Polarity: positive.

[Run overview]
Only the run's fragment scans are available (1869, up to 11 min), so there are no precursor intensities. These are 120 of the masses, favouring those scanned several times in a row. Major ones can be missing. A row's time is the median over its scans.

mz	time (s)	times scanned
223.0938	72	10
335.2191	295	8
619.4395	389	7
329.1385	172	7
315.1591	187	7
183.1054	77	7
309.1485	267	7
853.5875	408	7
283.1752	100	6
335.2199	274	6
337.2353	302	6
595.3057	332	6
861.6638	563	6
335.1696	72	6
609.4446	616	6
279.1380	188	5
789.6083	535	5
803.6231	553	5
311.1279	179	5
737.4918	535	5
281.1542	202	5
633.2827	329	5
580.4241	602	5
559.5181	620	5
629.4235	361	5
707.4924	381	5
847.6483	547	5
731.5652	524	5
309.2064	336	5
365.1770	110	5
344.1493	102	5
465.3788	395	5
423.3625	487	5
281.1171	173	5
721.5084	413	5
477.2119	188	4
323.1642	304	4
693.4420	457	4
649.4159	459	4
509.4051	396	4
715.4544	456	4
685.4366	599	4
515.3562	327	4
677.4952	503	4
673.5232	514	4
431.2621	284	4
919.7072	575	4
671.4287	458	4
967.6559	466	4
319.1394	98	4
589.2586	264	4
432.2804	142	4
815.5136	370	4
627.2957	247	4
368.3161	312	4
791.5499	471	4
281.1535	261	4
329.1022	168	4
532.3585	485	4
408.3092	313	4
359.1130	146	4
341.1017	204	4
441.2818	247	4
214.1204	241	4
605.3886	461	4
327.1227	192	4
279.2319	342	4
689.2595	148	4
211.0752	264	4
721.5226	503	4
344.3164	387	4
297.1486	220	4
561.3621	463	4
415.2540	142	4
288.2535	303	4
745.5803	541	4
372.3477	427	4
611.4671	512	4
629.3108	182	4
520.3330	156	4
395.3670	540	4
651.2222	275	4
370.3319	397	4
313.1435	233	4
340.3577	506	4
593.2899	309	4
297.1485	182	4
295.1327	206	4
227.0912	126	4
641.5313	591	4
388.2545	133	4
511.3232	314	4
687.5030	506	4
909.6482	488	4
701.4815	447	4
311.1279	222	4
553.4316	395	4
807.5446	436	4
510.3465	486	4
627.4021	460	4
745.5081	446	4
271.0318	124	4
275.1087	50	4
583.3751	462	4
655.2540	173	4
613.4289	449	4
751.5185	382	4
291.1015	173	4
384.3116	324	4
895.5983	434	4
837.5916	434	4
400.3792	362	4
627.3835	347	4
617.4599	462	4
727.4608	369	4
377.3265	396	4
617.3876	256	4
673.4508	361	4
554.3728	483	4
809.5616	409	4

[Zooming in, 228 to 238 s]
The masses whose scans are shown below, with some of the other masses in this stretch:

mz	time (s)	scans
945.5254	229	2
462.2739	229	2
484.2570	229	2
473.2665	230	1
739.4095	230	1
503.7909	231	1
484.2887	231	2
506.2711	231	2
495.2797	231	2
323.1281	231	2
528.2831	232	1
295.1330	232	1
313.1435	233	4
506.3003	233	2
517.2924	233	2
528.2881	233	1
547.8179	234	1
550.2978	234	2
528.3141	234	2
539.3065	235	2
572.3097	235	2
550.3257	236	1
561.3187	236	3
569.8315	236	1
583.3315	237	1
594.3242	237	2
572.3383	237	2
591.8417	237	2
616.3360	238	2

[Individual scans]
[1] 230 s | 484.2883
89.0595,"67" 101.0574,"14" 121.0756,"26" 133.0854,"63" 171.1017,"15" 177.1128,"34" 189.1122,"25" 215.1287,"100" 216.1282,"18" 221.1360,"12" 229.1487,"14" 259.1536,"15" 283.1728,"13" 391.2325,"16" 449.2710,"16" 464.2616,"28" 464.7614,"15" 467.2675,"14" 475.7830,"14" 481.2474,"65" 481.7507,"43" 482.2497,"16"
Ion formula probably C25H42NO8+. A better scan would help confirm this.

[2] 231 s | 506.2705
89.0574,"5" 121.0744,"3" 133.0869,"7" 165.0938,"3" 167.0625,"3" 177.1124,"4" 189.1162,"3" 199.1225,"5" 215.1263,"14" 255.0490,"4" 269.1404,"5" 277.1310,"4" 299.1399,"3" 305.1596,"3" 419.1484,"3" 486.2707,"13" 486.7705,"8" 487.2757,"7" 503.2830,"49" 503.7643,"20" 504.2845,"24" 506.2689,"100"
Ion formula probably C25H41NNaO8+. This ion alone may not settle the call.

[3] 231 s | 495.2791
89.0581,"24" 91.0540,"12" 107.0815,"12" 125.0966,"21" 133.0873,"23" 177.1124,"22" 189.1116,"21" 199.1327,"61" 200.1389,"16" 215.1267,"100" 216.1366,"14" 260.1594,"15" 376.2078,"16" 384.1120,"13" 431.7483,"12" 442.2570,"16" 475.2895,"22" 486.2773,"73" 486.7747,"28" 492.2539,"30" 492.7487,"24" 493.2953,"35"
Ion formula probably C23H43O11+. A better scan would help confirm this.

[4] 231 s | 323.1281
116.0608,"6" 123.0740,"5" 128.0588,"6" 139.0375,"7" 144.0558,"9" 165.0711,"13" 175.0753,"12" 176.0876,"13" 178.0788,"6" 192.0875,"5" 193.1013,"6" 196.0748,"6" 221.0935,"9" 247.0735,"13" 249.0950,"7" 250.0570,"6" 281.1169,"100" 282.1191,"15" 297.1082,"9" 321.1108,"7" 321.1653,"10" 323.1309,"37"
C20H19O4+; most likely C20H18O4 as [M+H]+. No structure assigned. Confidence 0.81.
Peak formulas, by exact mass: m/z 323.1309 C20H19O4+ precursor; m/z 281.1169 C18H17O3+ (C2H2O lost); m/z 193.1013 C15H13+ (C5H6O4 lost); m/z 175.0753 C11H11O2+ (C9H8O2 lost)

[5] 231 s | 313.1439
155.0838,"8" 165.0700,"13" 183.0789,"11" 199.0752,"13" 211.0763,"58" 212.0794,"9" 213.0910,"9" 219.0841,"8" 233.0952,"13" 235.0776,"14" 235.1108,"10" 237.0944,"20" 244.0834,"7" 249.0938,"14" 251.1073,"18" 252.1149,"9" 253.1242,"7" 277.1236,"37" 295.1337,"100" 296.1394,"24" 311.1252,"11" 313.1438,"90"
Ion formula probably C19H21O4+. A better scan would help confirm this.

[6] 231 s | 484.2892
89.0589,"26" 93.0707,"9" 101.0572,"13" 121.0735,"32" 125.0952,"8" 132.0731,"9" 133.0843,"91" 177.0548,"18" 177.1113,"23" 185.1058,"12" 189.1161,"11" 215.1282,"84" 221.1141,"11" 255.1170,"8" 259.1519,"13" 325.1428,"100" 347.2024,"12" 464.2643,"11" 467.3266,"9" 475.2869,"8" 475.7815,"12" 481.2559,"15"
Ion formula probably C25H42NO8+. A better scan would help confirm this.

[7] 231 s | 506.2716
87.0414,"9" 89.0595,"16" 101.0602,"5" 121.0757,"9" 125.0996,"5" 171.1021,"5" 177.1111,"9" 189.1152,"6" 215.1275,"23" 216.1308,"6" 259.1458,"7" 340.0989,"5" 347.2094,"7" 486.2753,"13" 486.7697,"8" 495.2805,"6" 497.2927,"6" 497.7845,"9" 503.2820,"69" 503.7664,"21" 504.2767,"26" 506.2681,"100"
Small ions: 121.0757 C7H9N2+, 101.0602 C5H9O2+, 89.0595 C4H9O2+.

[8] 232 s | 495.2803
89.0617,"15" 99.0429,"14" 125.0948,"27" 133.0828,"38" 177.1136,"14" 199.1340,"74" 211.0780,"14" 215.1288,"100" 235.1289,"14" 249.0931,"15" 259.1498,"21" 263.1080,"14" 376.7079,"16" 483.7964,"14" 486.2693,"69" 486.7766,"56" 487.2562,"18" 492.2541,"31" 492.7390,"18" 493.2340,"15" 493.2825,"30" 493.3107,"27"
Ion formula probably C23H43O11+. A better scan would help confirm this.

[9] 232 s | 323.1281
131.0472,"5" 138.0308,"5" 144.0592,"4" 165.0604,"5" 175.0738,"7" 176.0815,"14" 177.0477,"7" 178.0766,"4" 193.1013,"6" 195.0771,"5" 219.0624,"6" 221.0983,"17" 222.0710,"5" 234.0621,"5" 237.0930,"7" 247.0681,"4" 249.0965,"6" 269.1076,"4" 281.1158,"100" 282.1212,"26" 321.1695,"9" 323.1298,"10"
C20H19O4+; most likely C20H18O4 as [M+H]+. No structure assigned. Confidence 0.81.
Peak formulas, by exact mass: m/z 323.1298 C20H19O4+ precursor; m/z 281.1158 C18H17O3+ (C2H2O lost); m/z 193.1013 C15H13+ (C5H6O4 lost)

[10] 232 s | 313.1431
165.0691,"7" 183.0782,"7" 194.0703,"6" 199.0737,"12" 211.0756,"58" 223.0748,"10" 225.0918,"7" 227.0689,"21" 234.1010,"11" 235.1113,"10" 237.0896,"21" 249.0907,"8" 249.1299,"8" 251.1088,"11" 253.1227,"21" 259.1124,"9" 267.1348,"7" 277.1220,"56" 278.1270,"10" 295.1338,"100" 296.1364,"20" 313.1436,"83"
C19H21O4+; most likely C19H20O4 as [M+H]+. No structure assigned. Confidence 0.94.
Peak formulas, by exact mass: m/z 313.1436 C19H21O4+ precursor; m/z 277.1220 C19H17O2+ (2 H2O lost); m/z 259.1124 C19H15O+ (3 H2O lost); m/z 253.1227 C17H17O2+ (C2H4O2 lost); m/z 249.0907 C17H13O2+; m/z 237.0896 C16H13O2+ (C3H8O2 lost); m/z 235.1113 C17H15O+ (C2H6O3 lost); m/z 227.0689 C14H11O3+ (C5H10O lost); m/z 223.0748 C15H11O2+ (C4H10O2 lost); m/z 211.0756 C14H11O2+ (C5H10O2 lost); m/z 165.0691 C13H9+ (C6H12O4 lost)
Possible structures for C19H20O4 [M+H]+ (probability): 16% O=C1CCCCc2ccc(O)c(c2)-c2cc(ccc2O)CC1O; 5% O=C1CCc2ccc(O)c(c2)-c2cc(ccc2O)CCC(O)C1; 79% other

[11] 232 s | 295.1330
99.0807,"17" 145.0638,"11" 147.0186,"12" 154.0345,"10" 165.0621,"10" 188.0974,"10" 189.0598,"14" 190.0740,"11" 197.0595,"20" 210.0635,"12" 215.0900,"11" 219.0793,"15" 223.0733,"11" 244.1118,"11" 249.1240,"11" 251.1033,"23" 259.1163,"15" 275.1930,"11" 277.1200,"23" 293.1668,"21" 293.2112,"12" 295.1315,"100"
Ion formula probably C19H19O3+.

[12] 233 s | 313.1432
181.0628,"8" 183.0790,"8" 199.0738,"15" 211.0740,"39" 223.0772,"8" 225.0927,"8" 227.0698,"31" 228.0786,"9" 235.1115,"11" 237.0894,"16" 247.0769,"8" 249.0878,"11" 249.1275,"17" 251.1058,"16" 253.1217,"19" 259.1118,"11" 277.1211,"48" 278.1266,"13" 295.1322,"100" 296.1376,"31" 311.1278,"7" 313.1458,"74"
Formula candidates: C19H21O4+, score 0.96. If C19H21O4+: fragments: 295.1322 C19H19O3+, 277.1211 C19H17O2+, 259.1118 C19H15O+, 253.1217 C17H17O2+, 251.1058 C17H15O2+, 249.1275 C18H17O+, 235.1115 C17H15O+, 227.0698 C14H11O3+, 211.0740 C14H11O2+. Precursor loses H2O to 295.1322, 2 H2O to 277.1211, C2H4O2 to 253.1217, CH2O2 + H2O to 249.1275.

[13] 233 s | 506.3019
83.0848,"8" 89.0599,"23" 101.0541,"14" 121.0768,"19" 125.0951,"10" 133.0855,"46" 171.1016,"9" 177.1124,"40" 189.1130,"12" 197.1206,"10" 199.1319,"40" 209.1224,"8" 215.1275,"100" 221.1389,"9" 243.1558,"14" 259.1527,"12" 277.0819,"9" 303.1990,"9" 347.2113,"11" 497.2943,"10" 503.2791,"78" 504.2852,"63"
Small ions: 171.1016 C9H15O3+, 133.0855 C6H13O3+, 89.0599 C4H9O2+, 83.0848 C6H11+.

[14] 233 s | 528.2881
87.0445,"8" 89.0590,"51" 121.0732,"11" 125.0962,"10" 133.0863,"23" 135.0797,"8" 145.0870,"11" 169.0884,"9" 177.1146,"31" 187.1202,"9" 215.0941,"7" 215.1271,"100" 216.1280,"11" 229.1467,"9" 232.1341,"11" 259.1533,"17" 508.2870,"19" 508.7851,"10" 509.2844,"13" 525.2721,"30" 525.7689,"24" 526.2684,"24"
Small ions: 133.0863 C6H13O3+, 125.0962 C8H13O+, 89.0590 C4H9O2+, 87.0445 C4H7O2+.

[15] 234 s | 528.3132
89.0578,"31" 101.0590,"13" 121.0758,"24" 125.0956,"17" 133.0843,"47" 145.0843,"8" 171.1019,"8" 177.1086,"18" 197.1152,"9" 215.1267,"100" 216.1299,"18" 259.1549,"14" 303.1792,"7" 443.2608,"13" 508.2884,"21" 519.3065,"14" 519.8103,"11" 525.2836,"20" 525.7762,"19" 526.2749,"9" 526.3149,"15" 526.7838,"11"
Small ions: 171.1019 C9H15O3+, 121.0758 C7H9N2+.

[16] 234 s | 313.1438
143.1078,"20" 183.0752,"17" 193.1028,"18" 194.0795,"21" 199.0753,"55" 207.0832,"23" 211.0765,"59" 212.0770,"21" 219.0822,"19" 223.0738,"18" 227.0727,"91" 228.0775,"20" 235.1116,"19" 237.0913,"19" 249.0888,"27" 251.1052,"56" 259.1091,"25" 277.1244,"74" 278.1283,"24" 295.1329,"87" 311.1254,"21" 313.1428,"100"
C19H21O4+; most likely C19H20O4 as [M+H]+. No structure assigned.

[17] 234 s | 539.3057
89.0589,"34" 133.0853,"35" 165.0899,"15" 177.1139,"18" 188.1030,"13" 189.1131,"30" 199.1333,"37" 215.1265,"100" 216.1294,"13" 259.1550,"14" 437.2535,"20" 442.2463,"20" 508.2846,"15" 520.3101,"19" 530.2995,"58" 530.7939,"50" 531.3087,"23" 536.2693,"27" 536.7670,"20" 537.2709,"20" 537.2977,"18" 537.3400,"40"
Small ions: 89.0589 C4H9O2+.

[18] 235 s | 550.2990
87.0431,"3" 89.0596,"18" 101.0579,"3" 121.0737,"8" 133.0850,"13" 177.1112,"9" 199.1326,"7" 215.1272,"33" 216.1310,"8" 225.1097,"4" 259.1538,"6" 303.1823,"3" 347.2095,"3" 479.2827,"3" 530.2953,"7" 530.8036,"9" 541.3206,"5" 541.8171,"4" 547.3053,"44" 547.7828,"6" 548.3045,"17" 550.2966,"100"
Small ions: 89.0596 C4H9O2+.

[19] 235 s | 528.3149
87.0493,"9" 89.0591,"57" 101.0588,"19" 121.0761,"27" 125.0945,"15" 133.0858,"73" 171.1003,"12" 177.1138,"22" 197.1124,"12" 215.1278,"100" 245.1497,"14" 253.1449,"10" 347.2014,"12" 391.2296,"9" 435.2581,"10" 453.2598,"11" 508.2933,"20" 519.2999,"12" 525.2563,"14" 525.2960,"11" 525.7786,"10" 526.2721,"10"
Small ions: 133.0858 C6H13O3+, 121.0761 C7H9N2+, 89.0591 C4H9O2+.

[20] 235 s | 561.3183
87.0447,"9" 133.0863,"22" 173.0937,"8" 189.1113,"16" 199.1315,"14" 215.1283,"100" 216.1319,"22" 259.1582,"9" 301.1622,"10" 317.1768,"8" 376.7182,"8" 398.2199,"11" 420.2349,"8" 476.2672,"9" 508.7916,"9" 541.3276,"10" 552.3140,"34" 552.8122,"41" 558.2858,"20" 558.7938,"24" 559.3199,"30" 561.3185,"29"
Small ions: 133.0863 C6H13O3+.

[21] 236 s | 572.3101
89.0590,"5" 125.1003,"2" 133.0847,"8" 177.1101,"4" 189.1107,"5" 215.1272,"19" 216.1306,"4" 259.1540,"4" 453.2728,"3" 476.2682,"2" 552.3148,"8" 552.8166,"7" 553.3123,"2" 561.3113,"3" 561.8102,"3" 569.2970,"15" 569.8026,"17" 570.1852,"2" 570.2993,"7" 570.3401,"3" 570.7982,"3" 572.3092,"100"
Small ions: 89.0590 C4H9O2+.

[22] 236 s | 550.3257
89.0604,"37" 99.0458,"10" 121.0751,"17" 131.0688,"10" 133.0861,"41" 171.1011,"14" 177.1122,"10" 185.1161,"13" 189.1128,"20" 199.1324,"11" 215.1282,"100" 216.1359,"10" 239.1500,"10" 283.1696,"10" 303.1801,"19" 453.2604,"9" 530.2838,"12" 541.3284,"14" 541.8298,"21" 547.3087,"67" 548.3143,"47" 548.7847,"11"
Small ions: 133.0861 C6H13O3+, 121.0751 C7H9N2+.

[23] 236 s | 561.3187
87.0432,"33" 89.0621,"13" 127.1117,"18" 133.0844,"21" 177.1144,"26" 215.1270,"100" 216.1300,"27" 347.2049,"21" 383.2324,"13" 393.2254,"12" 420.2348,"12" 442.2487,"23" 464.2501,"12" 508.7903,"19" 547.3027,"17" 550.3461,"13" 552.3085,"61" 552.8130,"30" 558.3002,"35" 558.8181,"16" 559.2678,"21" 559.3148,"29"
Small ions: 127.1117 C8H15O+, 87.0432 C4H7O2+.

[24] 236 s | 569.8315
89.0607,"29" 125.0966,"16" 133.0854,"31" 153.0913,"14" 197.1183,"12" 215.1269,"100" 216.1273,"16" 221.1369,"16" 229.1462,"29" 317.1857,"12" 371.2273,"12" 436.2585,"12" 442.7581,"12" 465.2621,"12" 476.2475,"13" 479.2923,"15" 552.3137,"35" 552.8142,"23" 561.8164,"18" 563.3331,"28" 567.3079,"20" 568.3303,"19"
Small ions: 153.0913 C9H13O2+, 125.0966 C8H13O+.

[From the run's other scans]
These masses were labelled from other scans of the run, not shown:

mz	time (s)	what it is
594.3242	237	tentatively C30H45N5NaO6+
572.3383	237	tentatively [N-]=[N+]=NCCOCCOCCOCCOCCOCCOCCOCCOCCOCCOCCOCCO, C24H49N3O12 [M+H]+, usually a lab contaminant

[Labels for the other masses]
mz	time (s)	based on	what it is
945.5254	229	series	likely an ethoxylated polymer, one of a series with steps of C2H4O
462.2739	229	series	likely an ethoxylated polymer, one of a series with steps of C2H4O
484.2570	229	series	likely an ethoxylated polymer, one of a series with steps of C2H4O
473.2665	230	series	likely an ethoxylated polymer, one of a series with steps of C2H4O
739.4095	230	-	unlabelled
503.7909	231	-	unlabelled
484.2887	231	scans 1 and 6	tentatively C25H42NO8+, in a PEG-type series, so probably a contaminant
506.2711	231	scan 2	tentatively C25H41NNaO8+, in a PEG-type series, so probably a contaminant
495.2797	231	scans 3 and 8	tentatively C23H43O11+, in a PEG-type series, so probably a contaminant
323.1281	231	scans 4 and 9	probably C20H18O4 [M+H]+
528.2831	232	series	likely an ethoxylated polymer, one of a series with steps of C2H4O
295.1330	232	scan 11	tentatively C19H19O3+
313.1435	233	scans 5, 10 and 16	probably C19H20O4 [M+H]+
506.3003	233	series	likely an ethoxylated polymer, one of a series with steps of C2H4O
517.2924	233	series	likely an ethoxylated polymer, one of a series with steps of C2H4O
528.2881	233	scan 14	unlabelled
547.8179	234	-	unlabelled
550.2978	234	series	likely an ethoxylated polymer, one of a series with steps of C2H4O
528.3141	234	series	likely an ethoxylated polymer, one of a series with steps of C2H4O
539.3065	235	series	likely an ethoxylated polymer, one of a series with steps of C2H4O
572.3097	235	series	likely an ethoxylated polymer, one of a series with steps of C2H4O
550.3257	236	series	likely an ethoxylated polymer, one of a series with steps of C2H4O
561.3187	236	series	likely an ethoxylated polymer, one of a series with steps of C2H4O
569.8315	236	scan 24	unlabelled
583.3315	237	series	likely an ethoxylated polymer, one of a series with steps of C2H4O
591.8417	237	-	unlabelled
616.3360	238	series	likely an ethoxylated polymer, one of a series with steps of C2H4O